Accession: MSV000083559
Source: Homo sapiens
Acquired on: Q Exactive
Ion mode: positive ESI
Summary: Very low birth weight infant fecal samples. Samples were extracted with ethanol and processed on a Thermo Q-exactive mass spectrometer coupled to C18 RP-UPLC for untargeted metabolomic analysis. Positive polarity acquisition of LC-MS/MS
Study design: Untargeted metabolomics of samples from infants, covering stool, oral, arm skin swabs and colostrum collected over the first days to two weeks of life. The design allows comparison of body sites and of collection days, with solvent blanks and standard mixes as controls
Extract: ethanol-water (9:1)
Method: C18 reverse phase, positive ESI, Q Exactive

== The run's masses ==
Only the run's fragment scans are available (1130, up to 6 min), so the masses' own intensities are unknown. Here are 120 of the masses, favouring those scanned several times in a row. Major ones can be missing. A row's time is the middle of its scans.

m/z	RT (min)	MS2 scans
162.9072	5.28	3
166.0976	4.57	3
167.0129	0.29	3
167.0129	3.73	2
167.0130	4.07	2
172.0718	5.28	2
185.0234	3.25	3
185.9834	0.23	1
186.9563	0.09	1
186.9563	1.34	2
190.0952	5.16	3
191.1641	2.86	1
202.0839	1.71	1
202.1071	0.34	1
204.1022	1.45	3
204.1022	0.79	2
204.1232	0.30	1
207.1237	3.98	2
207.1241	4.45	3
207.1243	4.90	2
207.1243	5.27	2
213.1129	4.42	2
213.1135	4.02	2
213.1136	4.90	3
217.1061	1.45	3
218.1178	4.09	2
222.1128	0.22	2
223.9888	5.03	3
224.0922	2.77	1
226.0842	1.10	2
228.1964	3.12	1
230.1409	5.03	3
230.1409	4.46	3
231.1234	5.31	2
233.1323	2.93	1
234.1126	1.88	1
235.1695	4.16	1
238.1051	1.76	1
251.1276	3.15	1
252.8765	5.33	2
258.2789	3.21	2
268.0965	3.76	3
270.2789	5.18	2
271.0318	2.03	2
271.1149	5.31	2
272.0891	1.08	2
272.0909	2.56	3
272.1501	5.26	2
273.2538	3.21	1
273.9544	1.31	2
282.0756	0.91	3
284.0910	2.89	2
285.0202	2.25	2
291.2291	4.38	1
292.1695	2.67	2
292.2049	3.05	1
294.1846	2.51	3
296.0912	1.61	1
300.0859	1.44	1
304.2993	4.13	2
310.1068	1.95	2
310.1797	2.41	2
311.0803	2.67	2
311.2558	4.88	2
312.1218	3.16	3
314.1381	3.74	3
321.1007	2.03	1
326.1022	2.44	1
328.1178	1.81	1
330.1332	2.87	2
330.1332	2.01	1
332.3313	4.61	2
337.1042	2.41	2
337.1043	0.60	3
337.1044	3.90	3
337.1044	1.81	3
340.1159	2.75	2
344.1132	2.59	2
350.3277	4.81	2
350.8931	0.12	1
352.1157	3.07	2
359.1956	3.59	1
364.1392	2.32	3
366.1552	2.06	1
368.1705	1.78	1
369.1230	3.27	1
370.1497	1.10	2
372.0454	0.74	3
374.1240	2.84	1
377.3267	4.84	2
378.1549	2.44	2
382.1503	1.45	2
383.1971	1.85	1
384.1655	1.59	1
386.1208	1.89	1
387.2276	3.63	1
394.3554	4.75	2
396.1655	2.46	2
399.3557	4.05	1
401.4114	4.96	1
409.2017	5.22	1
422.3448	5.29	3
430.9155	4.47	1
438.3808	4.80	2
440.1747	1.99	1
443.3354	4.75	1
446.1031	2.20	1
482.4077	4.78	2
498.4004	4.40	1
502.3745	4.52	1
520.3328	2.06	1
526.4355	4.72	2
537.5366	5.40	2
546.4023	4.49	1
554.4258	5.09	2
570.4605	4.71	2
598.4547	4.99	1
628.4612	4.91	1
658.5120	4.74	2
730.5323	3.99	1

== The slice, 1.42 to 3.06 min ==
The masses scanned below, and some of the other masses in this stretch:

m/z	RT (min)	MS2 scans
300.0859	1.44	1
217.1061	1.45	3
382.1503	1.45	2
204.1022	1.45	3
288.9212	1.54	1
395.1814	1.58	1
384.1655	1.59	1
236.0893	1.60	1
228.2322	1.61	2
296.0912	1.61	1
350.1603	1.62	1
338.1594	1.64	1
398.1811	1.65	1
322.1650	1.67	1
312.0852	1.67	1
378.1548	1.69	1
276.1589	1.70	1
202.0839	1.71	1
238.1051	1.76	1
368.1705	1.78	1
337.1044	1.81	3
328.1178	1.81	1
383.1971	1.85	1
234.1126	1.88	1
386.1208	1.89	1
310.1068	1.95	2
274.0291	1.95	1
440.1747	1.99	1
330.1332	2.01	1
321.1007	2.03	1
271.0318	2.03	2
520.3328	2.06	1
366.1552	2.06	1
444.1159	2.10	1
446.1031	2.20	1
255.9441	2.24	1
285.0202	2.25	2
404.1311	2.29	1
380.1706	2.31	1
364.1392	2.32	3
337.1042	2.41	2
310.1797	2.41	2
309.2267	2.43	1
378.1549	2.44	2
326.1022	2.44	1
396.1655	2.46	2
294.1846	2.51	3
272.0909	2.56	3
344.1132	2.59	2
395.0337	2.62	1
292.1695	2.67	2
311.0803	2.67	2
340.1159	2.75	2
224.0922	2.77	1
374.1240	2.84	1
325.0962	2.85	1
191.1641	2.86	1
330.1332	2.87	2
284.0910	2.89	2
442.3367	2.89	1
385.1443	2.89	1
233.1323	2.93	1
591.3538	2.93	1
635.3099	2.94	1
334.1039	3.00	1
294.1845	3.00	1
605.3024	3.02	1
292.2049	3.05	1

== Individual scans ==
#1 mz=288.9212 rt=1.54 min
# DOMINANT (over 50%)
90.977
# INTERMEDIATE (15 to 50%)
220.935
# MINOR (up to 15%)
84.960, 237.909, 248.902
Likely inorganic or metal-containing ion. Estimated probability 0.80.

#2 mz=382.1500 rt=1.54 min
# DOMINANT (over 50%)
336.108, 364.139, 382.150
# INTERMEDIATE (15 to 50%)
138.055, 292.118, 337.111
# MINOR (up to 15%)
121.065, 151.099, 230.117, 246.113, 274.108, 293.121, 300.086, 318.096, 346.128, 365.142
Ion C18H24NO8+, likely [M+H]+ of C18H23NO8; structure open. Estimated probability 0.85.
Annotated peaks: m/z 121.065 C8H9O+; m/z 138.055 C7H8NO2+; m/z 230.117 C14H16NO2+; m/z 246.113 C14H16NO3+; m/z 274.108 C15H16NO4+; m/z 292.118 C15H18NO5+ loss of C3H6O3; m/z 300.086 C16H14NO5+; m/z 318.096 C16H16NO6+; m/z 336.108 C16H18NO7+ loss of C2H6O; m/z 346.128 C18H20NO6+ loss of 2 H2O; m/z 364.139 C18H22NO7+ loss of H2O; m/z 382.150 C18H24NO8+ (precursor)

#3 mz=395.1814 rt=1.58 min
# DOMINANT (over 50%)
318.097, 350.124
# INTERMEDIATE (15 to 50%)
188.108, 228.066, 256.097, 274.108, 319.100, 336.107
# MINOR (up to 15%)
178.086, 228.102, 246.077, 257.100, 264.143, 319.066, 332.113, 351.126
Neutral losses: C2H7N to 350.124, C3H9N to 336.107.

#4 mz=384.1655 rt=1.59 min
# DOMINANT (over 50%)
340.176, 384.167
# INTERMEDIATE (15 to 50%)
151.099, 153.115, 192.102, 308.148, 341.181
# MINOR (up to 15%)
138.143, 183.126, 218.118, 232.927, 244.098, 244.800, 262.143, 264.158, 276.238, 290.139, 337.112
Neutral losses: CO2 to 340.176. Candidate ion formulas, none certain: C18H26NO8+, score 0.38.

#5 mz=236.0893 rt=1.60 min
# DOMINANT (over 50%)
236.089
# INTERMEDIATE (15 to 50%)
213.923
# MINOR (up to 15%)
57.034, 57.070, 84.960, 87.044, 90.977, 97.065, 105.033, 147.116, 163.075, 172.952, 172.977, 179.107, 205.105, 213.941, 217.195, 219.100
The ion is C10H15NNaO4+. This ion alone may not settle the call.

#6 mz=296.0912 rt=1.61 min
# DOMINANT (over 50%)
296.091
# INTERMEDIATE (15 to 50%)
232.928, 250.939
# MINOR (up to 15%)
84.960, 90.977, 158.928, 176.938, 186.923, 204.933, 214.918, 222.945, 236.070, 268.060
Likely inorganic or metal-containing ion. Estimated probability 0.80.

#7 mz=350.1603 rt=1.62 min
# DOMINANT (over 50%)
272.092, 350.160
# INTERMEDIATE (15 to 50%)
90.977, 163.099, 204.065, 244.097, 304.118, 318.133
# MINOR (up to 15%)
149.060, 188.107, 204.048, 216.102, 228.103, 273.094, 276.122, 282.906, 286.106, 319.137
Ion C18H24NO6+, likely [M+H]+ of C18H23NO6; structure open. Estimated probability 0.84.
Chance of each structure for C18H23NO6 [M+H]+: CCOC(=O)C1(C#N)C(c2ccccc2)C(OC)(OC)C1(OC)OC, p=29%; not listed, p=71%
Annotated peaks: m/z 149.060 C9H9O2+; m/z 188.107 C12H14NO+; m/z 204.065 C11H10NO3+; m/z 216.102 C13H14NO2+; m/z 228.103 C14H14NO2+; m/z 244.097 C14H14NO3+; m/z 272.092 C15H14NO4+; m/z 276.122 C15H18NO4+ loss of C3H6O2; m/z 286.106 C16H16NO4+; m/z 304.118 C16H18NO5+ loss of C2H6O; m/z 318.133 C17H20NO5+ loss of CH4O; m/z 350.160 C18H24NO6+ (precursor)

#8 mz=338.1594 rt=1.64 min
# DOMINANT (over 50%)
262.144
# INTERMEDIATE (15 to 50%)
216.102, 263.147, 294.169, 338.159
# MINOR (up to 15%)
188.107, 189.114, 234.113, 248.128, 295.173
Tentative composition C17H24NO6+. Estimated probability 0.85.
Annotated peaks: m/z 188.107 C12H14NO+; m/z 216.102 C13H14NO2+; m/z 234.113 C13H16NO3+; m/z 248.128 C14H18NO3+ loss of C3H6O3; m/z 262.144 C15H20NO3+ loss of C2H4O3; m/z 294.169 C16H24NO4+ loss of CO2; m/z 338.159 C17H24NO6+ (precursor)

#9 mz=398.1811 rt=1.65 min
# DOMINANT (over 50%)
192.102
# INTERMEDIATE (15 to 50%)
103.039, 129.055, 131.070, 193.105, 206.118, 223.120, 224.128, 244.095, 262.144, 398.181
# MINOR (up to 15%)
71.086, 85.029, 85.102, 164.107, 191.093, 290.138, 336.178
Candidate ion formulas, none certain: C19H28NO8+, score 0.50. If right, neutral C19H24O8, [M+NH4]+. If C19H28NO8+: assigned ions: 290.138 C16H20NO4+, 262.144 C15H20NO3+, 224.128 C12H18NO3+, 206.118 C12H16NO2+, 192.102 C11H14NO2+, 164.107 C10H14NO+, 131.070 C6H11O3+, 129.055 C6H9O3+, 103.039 C4H7O3+, 85.102 C6H13+, 85.029 C4H5O2+, 71.086 C5H11+.

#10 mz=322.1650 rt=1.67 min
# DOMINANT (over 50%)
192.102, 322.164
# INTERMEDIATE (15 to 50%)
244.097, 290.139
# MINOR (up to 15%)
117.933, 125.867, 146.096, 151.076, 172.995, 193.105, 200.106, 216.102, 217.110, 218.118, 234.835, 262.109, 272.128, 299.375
Tentative composition C17H24NO5+. Estimated probability 0.68.
Annotated peaks: m/z 146.096 C10H12N+; m/z 151.076 C9H11O2+; m/z 192.102 C11H14NO2+; m/z 200.106 C13H14NO+; m/z 216.102 C13H14NO2+; m/z 218.118 C13H16NO2+; m/z 244.097 C14H14NO3+; m/z 262.109 C14H16NO4+ loss of C3H8O; m/z 272.128 C16H18NO3+; m/z 290.139 C16H20NO4+ loss of CH4O; m/z 322.164 C17H24NO5+ (precursor)

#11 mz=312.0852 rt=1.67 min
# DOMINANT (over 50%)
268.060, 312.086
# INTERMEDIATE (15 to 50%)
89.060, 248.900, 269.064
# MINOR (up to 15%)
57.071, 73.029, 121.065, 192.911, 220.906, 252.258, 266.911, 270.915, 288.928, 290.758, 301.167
Fragments with one fitting formula: 89.060 C4H9O2+, 73.029 C3H5O2+, 57.071 C4H9+.

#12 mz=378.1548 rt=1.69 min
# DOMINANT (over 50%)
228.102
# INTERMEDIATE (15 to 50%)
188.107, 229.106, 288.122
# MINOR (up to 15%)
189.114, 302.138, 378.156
Candidate ion formulas, none certain: C19H24NO7+, score 0.76. If C19H24NO7+: assigned product ions: 302.138 C17H20NO4+, 288.122 C16H18NO4+, 228.102 C14H14NO2+, 188.107 C12H14NO+.

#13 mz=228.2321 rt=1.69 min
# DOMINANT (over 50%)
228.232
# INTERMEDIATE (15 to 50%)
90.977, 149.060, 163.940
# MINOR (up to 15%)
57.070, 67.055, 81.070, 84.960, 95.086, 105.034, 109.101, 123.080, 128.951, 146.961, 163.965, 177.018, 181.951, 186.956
Tentative composition C14H30NO+. This scan alone may not settle the call. Some main peaks are unassigned, so the spectrum may be mixed.

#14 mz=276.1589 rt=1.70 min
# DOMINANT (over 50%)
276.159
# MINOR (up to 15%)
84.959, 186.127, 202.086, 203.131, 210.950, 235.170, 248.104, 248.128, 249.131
Tentative composition C16H22NO3+. Estimated probability 0.67.
Annotated peaks: m/z 186.127 C13H16N+ loss of C3H6O3; m/z 202.086 C12H12NO2+ loss of C4H10O; m/z 248.128 C14H18NO3+ loss of C2H4; m/z 276.159 C16H22NO3+ (precursor)

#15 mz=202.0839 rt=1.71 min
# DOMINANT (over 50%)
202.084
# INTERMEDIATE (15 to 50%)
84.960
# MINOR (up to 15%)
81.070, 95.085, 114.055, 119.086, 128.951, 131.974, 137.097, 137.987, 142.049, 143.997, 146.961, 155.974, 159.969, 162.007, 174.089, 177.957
The ion is C10H13NNaO2+. This ion alone may not settle the call.

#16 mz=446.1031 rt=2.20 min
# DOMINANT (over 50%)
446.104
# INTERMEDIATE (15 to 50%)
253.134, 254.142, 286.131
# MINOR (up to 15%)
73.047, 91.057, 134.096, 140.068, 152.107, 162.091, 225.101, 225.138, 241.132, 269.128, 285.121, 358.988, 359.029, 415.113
Fragments with one fitting formula: 134.096 C9H12N+.

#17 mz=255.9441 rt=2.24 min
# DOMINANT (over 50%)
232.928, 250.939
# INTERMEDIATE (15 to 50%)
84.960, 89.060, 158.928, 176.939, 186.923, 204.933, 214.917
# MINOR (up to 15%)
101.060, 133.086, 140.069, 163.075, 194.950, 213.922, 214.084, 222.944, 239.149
Likely inorganic or metal-containing ion. Estimated probability 0.80.

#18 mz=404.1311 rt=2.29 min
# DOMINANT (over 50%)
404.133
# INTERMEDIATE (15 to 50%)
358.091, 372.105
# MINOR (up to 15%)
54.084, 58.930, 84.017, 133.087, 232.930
Ion C18H23NNaO8+, likely [M+Na]+ of C18H23NO8; structure open. This ion alone may not settle the call. Estimated probability 0.81.
Annotated peaks: m/z 133.087 C6H13O3+; m/z 358.091 C16H17NNaO7+ loss of C2H6O; m/z 372.105 C17H19NNaO7+ loss of CH4O; m/z 404.133 C18H23NNaO8+ (precursor)

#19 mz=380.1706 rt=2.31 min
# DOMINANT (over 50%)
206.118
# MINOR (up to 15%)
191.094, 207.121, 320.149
Ion C19H26NO7+, likely [M+H]+ of C19H25NO7; structure open. Estimated probability 0.77.
Annotated peaks: m/z 206.118 C12H16NO2+; m/z 320.149 C17H22NO5+ loss of C2H4O2

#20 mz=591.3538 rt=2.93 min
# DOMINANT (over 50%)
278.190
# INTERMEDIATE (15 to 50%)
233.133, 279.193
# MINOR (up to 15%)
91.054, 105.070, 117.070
Fragments with one fitting formula: 117.070 C9H9+, 105.070 C8H9+, 91.054 C7H7+.

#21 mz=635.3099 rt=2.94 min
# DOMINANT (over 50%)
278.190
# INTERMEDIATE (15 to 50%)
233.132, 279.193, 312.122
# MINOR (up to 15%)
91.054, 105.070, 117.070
Fragments with one fitting formula: 117.070 C9H9+, 105.070 C8H9+, 91.054 C7H7+.

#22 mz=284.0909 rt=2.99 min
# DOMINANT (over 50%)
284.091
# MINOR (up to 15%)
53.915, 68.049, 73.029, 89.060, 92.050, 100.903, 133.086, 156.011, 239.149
Fragments with one fitting formula: 92.050 C6H6N+, 89.060 C4H9O2+, 73.029 C3H5O2+. Candidate ion formulas, none certain: C8H18N3O6S+, score 0.13.

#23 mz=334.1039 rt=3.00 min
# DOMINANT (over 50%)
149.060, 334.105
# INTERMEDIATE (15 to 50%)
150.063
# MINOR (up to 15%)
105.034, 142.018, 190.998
Ion C18H17NNaO4+, likely [M+Na]+ of C18H17NO4; structure open. This ion alone may not settle the call. Estimated probability 0.88.
Annotated peaks: m/z 105.034 C7H5O+; m/z 149.060 C9H9O2+; m/z 334.105 C18H17NNaO4+ (precursor)

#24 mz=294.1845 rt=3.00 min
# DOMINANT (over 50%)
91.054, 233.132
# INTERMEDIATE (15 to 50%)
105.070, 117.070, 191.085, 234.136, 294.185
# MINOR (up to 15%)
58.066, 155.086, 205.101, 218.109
[M+H]+ of C20H23NO, probably Amitriptylinoxide, C[N+](C)([O-])CCC=C1c2ccccc2CCc2ccccc21. Estimated probability 0.83. Class: Dibenzocycloheptenes.
Chance of each structure for C20H23NO [M+H]+: Amitriptylinoxide, C[N+](C)([O-])CCC=C1c2ccccc2CCc2ccccc21, p=83%; not listed, p=17%
Annotated peaks: m/z 58.066 C3H8N+ dimethyliminium; m/z 91.054 C7H7+ benzyl/tropylium; m/z 105.070 C8H9+; m/z 117.070 C9H9+; m/z 155.086 C12H11+; m/z 191.085 C15H11+; m/z 205.101 C16H13+ from *C=C1c2ccccc2CCc2ccccc21; m/z 233.132 C18H17+ from *CCC=C1c2ccccc2CCc2ccccc21; m/z 294.185 C20H24NO+ (precursor)

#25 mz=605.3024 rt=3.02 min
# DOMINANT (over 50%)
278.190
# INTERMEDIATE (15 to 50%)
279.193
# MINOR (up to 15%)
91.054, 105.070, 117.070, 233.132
Fragments with one fitting formula: 117.070 C9H9+, 105.070 C8H9+, 91.054 C7H7+. Candidate ion formulas, none certain: C36H46O6P+, score 0.10.

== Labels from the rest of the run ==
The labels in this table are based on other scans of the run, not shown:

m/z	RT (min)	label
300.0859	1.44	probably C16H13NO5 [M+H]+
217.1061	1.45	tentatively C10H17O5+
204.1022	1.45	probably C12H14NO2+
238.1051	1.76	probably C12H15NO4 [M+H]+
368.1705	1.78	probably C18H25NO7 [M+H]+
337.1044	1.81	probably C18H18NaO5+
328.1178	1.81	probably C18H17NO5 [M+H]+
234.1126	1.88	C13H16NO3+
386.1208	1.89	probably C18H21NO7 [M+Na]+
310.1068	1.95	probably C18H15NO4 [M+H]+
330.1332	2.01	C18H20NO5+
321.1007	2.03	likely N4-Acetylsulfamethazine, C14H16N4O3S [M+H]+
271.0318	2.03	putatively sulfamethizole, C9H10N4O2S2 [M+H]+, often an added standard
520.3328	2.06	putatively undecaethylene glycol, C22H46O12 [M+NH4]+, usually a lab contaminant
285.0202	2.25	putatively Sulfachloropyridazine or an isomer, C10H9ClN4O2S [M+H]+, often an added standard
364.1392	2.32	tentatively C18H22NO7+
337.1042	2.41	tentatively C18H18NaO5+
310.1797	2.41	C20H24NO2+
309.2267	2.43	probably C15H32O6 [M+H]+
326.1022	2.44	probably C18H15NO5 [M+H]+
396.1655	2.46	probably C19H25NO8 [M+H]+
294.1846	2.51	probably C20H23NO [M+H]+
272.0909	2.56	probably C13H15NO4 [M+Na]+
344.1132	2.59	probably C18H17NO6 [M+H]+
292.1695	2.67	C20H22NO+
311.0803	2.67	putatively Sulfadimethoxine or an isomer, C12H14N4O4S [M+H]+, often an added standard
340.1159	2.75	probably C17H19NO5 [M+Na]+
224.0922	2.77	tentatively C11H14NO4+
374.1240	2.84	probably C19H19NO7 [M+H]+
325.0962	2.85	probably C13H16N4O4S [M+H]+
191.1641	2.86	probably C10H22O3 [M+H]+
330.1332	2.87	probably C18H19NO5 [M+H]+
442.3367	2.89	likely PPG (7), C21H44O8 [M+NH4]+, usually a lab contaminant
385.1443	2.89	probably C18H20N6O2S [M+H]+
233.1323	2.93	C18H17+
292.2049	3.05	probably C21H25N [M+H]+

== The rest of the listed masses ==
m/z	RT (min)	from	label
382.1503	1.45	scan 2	probably C18H23NO8 [M+H]+
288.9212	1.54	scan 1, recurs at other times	probably an inorganic or metal-containing ion (perhaps background, or a peak's tail)
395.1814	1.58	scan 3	unknown
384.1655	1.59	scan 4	unknown
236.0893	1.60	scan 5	probably C10H15NNaO4+
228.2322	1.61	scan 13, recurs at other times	tentatively C14H30NO+ (the spectrum may be mixed) (perhaps background, or a peak's tail)
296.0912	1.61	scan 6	probably an inorganic or metal-containing ion
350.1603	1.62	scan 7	probably C18H23NO6 [M+H]+
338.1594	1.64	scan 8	tentatively C17H24NO6+
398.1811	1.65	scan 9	unknown
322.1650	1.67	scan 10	tentatively C17H24NO5+
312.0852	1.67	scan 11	unknown
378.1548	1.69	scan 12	unknown
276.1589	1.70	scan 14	tentatively C16H22NO3+
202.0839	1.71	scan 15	probably C10H13NNaO2+
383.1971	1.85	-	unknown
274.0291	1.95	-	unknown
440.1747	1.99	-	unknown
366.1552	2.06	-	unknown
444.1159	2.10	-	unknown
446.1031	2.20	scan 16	unknown
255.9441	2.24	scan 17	probably an inorganic or metal-containing ion
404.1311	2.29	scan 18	probably C18H23NO8 [M+Na]+
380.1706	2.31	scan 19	probably C19H25NO7 [M+H]+
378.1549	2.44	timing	probably [M+H-H2O]+ of the molecule that gives 396.1655 (C19H25NO8)
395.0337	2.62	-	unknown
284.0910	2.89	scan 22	unknown
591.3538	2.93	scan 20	unknown
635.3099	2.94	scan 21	unknown
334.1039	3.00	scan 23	probably C18H17NO4 [M+Na]+
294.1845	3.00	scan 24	likely Amitriptylinoxide, C20H23NO [M+H]+
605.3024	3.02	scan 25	unknown

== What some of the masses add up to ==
- At 2.46 min, 2 masses probably come from one molecule, C19H25NO8: 396.1655 [M+H]+ and 378.1549 [M+H-H2O]+.